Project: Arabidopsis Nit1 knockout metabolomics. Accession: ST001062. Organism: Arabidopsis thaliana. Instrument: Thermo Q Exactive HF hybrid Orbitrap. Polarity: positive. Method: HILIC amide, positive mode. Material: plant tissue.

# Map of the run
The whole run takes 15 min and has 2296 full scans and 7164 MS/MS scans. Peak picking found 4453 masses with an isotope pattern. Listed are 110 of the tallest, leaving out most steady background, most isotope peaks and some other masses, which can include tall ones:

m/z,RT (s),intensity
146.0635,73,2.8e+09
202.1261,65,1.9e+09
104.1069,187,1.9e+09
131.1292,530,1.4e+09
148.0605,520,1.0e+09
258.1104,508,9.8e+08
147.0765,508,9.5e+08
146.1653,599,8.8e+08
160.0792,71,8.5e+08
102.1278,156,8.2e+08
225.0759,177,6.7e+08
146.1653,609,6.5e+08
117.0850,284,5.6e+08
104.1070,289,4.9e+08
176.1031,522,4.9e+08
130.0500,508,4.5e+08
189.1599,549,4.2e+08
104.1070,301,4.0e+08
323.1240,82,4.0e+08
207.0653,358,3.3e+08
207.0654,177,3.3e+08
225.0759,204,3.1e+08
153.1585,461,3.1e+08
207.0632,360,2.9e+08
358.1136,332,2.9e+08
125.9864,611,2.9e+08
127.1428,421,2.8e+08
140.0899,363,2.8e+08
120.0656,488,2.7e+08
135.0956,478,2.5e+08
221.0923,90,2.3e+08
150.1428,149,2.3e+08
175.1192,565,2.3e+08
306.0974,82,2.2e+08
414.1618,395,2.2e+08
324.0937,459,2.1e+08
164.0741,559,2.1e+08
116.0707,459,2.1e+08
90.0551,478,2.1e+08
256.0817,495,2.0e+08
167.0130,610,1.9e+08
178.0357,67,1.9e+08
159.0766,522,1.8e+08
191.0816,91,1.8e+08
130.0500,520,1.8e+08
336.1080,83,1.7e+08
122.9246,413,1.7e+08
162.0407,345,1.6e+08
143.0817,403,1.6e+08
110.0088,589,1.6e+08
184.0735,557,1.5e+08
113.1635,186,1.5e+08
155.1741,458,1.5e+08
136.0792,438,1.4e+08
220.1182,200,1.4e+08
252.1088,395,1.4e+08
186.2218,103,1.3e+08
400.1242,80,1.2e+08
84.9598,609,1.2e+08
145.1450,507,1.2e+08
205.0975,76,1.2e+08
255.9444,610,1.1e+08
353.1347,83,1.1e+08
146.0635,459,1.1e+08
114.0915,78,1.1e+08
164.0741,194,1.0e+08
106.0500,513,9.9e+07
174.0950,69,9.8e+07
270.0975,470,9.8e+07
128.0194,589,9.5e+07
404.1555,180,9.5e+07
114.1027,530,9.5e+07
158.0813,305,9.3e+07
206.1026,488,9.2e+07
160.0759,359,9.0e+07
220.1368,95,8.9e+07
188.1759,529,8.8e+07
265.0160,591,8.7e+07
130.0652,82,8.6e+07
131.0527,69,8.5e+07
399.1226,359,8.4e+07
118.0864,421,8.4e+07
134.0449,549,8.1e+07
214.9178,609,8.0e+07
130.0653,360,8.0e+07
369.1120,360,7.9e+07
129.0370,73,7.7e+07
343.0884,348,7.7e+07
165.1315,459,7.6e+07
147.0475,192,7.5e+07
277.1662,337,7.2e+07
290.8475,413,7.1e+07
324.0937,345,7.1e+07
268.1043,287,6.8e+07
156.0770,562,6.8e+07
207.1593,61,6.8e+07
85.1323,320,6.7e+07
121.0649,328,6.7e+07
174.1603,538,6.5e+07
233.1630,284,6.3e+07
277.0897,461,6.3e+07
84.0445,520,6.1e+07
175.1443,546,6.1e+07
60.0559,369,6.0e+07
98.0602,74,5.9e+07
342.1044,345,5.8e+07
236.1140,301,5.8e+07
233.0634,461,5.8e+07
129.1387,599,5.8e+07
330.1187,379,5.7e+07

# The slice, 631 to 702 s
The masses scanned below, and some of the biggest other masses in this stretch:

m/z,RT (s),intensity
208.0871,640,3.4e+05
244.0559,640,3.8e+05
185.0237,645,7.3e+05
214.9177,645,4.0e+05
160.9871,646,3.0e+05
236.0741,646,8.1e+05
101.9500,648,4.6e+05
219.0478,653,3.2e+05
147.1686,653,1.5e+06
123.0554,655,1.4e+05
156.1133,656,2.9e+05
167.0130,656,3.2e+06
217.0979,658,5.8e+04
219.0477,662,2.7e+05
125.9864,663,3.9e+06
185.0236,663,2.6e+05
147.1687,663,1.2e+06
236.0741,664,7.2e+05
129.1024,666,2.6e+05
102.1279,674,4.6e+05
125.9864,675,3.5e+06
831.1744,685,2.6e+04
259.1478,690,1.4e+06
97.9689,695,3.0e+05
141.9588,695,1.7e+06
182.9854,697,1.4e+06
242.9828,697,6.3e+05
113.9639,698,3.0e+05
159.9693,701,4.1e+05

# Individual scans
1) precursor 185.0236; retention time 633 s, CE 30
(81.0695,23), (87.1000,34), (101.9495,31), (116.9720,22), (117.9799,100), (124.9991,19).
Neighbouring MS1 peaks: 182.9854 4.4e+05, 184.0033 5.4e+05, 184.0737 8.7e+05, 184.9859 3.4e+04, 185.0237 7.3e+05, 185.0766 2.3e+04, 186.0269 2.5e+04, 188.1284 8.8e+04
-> Likely inorganic or metal-containing ion. (p = 0.80)

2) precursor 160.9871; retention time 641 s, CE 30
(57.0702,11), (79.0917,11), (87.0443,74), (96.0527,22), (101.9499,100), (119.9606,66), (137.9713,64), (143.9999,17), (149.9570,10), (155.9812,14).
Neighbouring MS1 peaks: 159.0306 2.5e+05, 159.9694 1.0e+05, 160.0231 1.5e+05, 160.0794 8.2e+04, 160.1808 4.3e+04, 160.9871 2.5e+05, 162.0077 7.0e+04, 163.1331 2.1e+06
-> No confident match or formula.

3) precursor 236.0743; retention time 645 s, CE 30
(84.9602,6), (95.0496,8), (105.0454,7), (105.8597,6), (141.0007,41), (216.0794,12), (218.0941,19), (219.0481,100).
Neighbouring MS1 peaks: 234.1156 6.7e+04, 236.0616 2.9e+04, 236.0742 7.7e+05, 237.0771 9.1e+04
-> C12H10O2S, seen as [M+NH4]+; assigned to Diphenylsulfone, O=S(=O)(c1ccccc1)c1ccccc1. (p = 0.93). Class: Benzene and substituted derivatives.
Annotated peaks:
m/z 95.0496 C6H7O+ (loss of C6H7NOS)
m/z 141.0007 C6H5O2S+ from *S(=O)(=O)c1ccccc1
m/z 219.0481 C12H11O2S+ (loss of NH3)
Possible structures for C12H10O2S [M+NH4]+ (probability):
0.93 Diphenylsulfone, O=S(=O)(c1ccccc1)c1ccccc1
0.07 something else

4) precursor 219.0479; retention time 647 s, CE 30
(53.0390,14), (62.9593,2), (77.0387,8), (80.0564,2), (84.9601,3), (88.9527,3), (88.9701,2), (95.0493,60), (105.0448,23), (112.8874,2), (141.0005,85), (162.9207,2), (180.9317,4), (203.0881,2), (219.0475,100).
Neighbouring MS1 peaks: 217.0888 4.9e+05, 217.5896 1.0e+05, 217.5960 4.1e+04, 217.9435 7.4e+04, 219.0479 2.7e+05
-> Likely Diphenylsulfone, O=S(=O)(c1ccccc1)c1ccccc1 (C12H10O2S, [M+H]+). (p = 0.90). Class: Benzene and substituted derivatives.
Annotated peaks:
m/z 53.0390 C4H5+ (loss of C8H6O2S)
m/z 77.0387 C6H5+ phenyl
m/z 95.0493 C6H7O+ (loss of C6H4OS)
m/z 141.0005 C6H5O2S+ from *S(=O)(=O)c1ccccc1
m/z 219.0475 C12H11O2S+ precursor
Possible structures for C12H10O2S [M+H]+ (probability):
0.90 Diphenylsulfone, O=S(=O)(c1ccccc1)c1ccccc1
0.10 something else

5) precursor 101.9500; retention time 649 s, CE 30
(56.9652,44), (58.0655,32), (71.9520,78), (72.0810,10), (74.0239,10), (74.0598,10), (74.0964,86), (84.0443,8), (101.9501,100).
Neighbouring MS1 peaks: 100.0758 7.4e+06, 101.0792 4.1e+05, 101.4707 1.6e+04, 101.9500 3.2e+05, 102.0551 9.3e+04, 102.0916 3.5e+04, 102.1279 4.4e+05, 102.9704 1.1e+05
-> No annotation. The spectrum may be mixed.

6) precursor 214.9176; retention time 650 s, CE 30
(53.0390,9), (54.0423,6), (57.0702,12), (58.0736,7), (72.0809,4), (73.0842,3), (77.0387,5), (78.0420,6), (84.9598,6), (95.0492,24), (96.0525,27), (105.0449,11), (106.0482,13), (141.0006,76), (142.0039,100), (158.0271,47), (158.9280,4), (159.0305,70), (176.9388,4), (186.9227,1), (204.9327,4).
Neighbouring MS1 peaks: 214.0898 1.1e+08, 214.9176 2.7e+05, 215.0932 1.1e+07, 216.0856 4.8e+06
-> Not annotated. The spectrum may be mixed.

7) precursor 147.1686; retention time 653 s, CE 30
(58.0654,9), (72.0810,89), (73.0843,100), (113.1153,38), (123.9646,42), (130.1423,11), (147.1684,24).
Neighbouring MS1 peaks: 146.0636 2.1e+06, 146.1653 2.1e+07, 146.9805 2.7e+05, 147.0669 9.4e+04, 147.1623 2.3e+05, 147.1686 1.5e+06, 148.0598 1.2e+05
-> Ion formula C7H20N3+; adduct and structure open. What was isolated is the M+1 isotope of that ion.

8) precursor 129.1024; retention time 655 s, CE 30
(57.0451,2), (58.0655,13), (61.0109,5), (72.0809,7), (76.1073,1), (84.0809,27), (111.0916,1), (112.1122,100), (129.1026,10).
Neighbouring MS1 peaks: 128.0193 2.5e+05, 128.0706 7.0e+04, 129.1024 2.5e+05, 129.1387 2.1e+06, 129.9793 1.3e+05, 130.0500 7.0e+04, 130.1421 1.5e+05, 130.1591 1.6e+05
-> C6H13N2O+; most likely C6H12N2O as [M+H]+. No structure assigned. Some main peaks are unassigned, so the spectrum may be mixed. The spectrum may be mixed.

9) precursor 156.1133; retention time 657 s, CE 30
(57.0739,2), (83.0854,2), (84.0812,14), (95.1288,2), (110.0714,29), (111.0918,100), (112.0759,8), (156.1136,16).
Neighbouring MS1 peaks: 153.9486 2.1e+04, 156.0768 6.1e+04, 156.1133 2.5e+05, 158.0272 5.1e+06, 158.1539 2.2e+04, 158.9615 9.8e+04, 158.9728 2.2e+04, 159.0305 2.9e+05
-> C7H14N3O+; most likely C7H13N3O as [M+H]+. No structure assigned. (p = 0.70). Class: Carboxylic acids and derivatives.
Annotated peaks:
m/z 84.0812 C5H10N+ (loss of C2H4N2O)
m/z 110.0714 C5H8N3+ (loss of C2H6O)
m/z 111.0918 C6H11N2+ (loss of CH3NO)
m/z 156.1136 C7H14N3O+ precursor

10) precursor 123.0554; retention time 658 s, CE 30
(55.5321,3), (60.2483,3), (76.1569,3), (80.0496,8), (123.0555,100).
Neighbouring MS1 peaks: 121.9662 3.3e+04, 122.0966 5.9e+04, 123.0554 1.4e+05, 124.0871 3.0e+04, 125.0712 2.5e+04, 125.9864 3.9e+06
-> Ion formula C6H7N2O+; adduct and structure open. A better scan would help confirm this.

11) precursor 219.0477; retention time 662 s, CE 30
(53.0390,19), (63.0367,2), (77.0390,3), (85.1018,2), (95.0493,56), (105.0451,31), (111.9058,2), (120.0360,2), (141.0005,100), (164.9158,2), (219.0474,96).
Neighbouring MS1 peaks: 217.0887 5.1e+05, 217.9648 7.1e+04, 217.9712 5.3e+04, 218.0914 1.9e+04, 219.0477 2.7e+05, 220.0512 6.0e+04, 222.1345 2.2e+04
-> Likely Diphenylsulfone, O=S(=O)(c1ccccc1)c1ccccc1 (C12H10O2S, [M+H]+). (p = 0.90). Class: Benzene and substituted derivatives.
Annotated peaks:
m/z 53.0390 C4H5+ (loss of C8H6O2S)
m/z 95.0493 C6H7O+ (loss of C6H4OS)
m/z 141.0005 C6H5O2S+ from *S(=O)(=O)c1ccccc1
m/z 219.0474 C12H11O2S+ precursor
Possible structures for C12H10O2S [M+H]+ (probability):
0.90 Diphenylsulfone, O=S(=O)(c1ccccc1)c1ccccc1
0.10 something else

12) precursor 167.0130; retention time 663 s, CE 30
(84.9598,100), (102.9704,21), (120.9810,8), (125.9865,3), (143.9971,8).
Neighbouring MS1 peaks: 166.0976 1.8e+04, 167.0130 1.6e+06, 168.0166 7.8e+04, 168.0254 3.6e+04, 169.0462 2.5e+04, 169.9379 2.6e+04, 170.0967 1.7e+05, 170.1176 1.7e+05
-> Likely inorganic or metal-containing ion. (p = 0.80)

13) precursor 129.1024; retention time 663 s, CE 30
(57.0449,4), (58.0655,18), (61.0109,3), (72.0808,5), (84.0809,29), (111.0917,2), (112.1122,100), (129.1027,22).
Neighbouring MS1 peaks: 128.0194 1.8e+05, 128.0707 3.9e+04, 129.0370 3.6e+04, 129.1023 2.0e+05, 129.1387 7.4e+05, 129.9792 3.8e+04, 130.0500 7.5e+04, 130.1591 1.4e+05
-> C6H13N2O+; most likely C6H12N2O as [M+H]+. No structure assigned. The spectrum may be mixed.

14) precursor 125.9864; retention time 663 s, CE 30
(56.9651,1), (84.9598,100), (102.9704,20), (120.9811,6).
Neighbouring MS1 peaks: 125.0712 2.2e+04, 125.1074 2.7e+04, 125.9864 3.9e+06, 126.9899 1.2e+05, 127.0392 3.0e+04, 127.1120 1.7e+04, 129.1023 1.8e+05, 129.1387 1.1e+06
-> Probably not a sample metabolite as such: calcium adduct ion, CaC3H4NO2+. (p = 0.65)

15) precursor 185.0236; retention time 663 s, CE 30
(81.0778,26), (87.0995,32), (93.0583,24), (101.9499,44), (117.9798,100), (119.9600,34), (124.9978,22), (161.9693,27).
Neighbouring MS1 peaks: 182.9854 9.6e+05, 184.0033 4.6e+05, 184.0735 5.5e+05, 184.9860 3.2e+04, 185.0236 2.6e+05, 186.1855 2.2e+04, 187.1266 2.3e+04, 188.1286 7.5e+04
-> Likely inorganic or metal-containing ion. (p = 0.80)

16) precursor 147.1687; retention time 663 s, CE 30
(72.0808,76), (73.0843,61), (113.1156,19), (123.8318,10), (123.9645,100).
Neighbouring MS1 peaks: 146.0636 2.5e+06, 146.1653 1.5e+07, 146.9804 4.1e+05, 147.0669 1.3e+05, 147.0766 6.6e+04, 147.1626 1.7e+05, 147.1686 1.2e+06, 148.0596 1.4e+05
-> Ion formula C7H20N3+; adduct and structure open. What was isolated is the M+1 isotope of that ion.

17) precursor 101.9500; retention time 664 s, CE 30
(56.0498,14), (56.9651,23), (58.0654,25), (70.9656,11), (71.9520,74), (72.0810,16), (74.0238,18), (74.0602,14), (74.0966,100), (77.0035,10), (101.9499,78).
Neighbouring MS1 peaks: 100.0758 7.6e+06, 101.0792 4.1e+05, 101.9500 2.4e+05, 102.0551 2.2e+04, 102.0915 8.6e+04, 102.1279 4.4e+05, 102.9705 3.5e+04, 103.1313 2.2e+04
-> Unassigned. The spectrum may be mixed.

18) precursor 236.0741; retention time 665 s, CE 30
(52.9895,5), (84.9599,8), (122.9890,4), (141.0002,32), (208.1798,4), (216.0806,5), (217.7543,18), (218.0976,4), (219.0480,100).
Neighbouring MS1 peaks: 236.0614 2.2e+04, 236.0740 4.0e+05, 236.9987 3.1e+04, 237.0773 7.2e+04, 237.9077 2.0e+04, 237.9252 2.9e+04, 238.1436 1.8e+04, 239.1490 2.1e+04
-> Ion formula C12H14NO2S+; adduct and structure open. A better scan would help confirm this. (p = 0.98).
Annotated peaks:
m/z 141.0002 C6H5O2S+ (loss of C6H9N)
m/z 219.0480 C12H11O2S+ (loss of NH3)

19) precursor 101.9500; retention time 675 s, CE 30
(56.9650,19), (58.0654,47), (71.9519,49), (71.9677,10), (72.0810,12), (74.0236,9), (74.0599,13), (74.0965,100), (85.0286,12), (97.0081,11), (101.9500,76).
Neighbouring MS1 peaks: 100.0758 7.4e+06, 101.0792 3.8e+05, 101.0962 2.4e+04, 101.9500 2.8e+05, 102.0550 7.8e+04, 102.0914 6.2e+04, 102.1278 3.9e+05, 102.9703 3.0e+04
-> No confident match or formula. The spectrum may be mixed.

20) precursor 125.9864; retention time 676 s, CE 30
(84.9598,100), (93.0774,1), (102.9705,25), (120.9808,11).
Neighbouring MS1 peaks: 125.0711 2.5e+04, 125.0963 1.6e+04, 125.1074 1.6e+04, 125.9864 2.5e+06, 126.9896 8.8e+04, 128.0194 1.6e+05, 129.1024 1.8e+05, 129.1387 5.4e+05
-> Probably not a sample metabolite as such: calcium adduct ion, CaC3H4NO2+. (p = 0.65)

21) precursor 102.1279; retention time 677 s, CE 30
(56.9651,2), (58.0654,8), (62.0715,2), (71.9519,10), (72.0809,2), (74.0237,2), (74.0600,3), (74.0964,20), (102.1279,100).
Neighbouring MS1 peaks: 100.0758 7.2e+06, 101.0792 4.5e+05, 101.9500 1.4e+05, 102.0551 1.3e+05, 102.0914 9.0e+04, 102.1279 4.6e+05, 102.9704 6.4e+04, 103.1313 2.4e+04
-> C6H16N+; most likely C6H15N as [M+H]+. No structure assigned. (p = 0.90). Class: Organonitrogen compounds. A better scan would help confirm this.
Annotated peaks:
m/z 58.0654 C3H8N+ (loss of C3H8)
m/z 72.0809 C4H10N+ (loss of C2H6)
m/z 74.0964 C4H12N+ (loss of C2H4)
m/z 102.1279 C6H16N+ precursor
Possible structures for C6H15N [M+H]+ (probability):
0.44 Triethylamine, CCN(CC)CC
0.08 hexylamine, CCCCCCN
0.08 1,3-Dimethylbutylamine, CC(C)CC(C)N
0.40 something else

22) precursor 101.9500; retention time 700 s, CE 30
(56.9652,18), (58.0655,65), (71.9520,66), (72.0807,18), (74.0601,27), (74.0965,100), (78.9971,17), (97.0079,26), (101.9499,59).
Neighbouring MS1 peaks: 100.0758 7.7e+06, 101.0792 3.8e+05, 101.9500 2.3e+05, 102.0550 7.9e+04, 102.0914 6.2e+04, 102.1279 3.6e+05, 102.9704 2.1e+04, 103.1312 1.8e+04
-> No annotation. The spectrum may be mixed.

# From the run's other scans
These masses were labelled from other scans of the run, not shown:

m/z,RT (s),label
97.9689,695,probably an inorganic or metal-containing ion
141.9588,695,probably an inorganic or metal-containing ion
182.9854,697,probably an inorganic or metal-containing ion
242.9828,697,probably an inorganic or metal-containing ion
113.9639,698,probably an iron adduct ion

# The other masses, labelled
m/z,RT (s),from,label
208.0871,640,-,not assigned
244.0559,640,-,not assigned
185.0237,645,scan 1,probably an inorganic or metal-containing ion
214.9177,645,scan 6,not assigned
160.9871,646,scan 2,not assigned
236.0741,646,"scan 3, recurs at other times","Diphenylsulfone, C12H10O2S [M+NH4]+, usually a lab contaminant (perhaps background, or a peak's tail)"
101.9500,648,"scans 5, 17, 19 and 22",not assigned
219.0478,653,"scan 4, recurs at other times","likely Diphenylsulfone, C12H10O2S [M+H]+, usually a lab contaminant (perhaps background, or a peak's tail)"
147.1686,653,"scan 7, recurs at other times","perhaps an isotope peak of C7H20N3+ (perhaps background, or a peak's tail)"
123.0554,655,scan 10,probably C6H7N2O+
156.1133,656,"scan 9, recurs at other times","probably C7H13N3O [M+H]+ (perhaps background, or a peak's tail)"
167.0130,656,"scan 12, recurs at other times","probably an inorganic or metal-containing ion (perhaps background, or a peak's tail)"
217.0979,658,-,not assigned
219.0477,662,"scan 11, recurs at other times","likely Diphenylsulfone, C12H10O2S [M+H]+, usually a lab contaminant (perhaps background, or a peak's tail)"
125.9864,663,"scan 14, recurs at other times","probably a calcium adduct ion (perhaps background, or a peak's tail)"
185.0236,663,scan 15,probably an inorganic or metal-containing ion
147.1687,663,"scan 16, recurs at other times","perhaps an isotope peak of C7H20N3+ (perhaps background, or a peak's tail)"
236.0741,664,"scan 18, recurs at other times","probably C12H14NO2S+ (perhaps background, or a peak's tail)"
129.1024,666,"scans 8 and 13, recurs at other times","probably C6H12N2O [M+H]+ (the spectrum may be mixed) (perhaps background, or a peak's tail)"
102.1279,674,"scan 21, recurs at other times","probably C6H15N [M+H]+ (perhaps background, or a peak's tail)"
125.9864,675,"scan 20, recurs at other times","probably a calcium adduct ion (perhaps background, or a peak's tail)"
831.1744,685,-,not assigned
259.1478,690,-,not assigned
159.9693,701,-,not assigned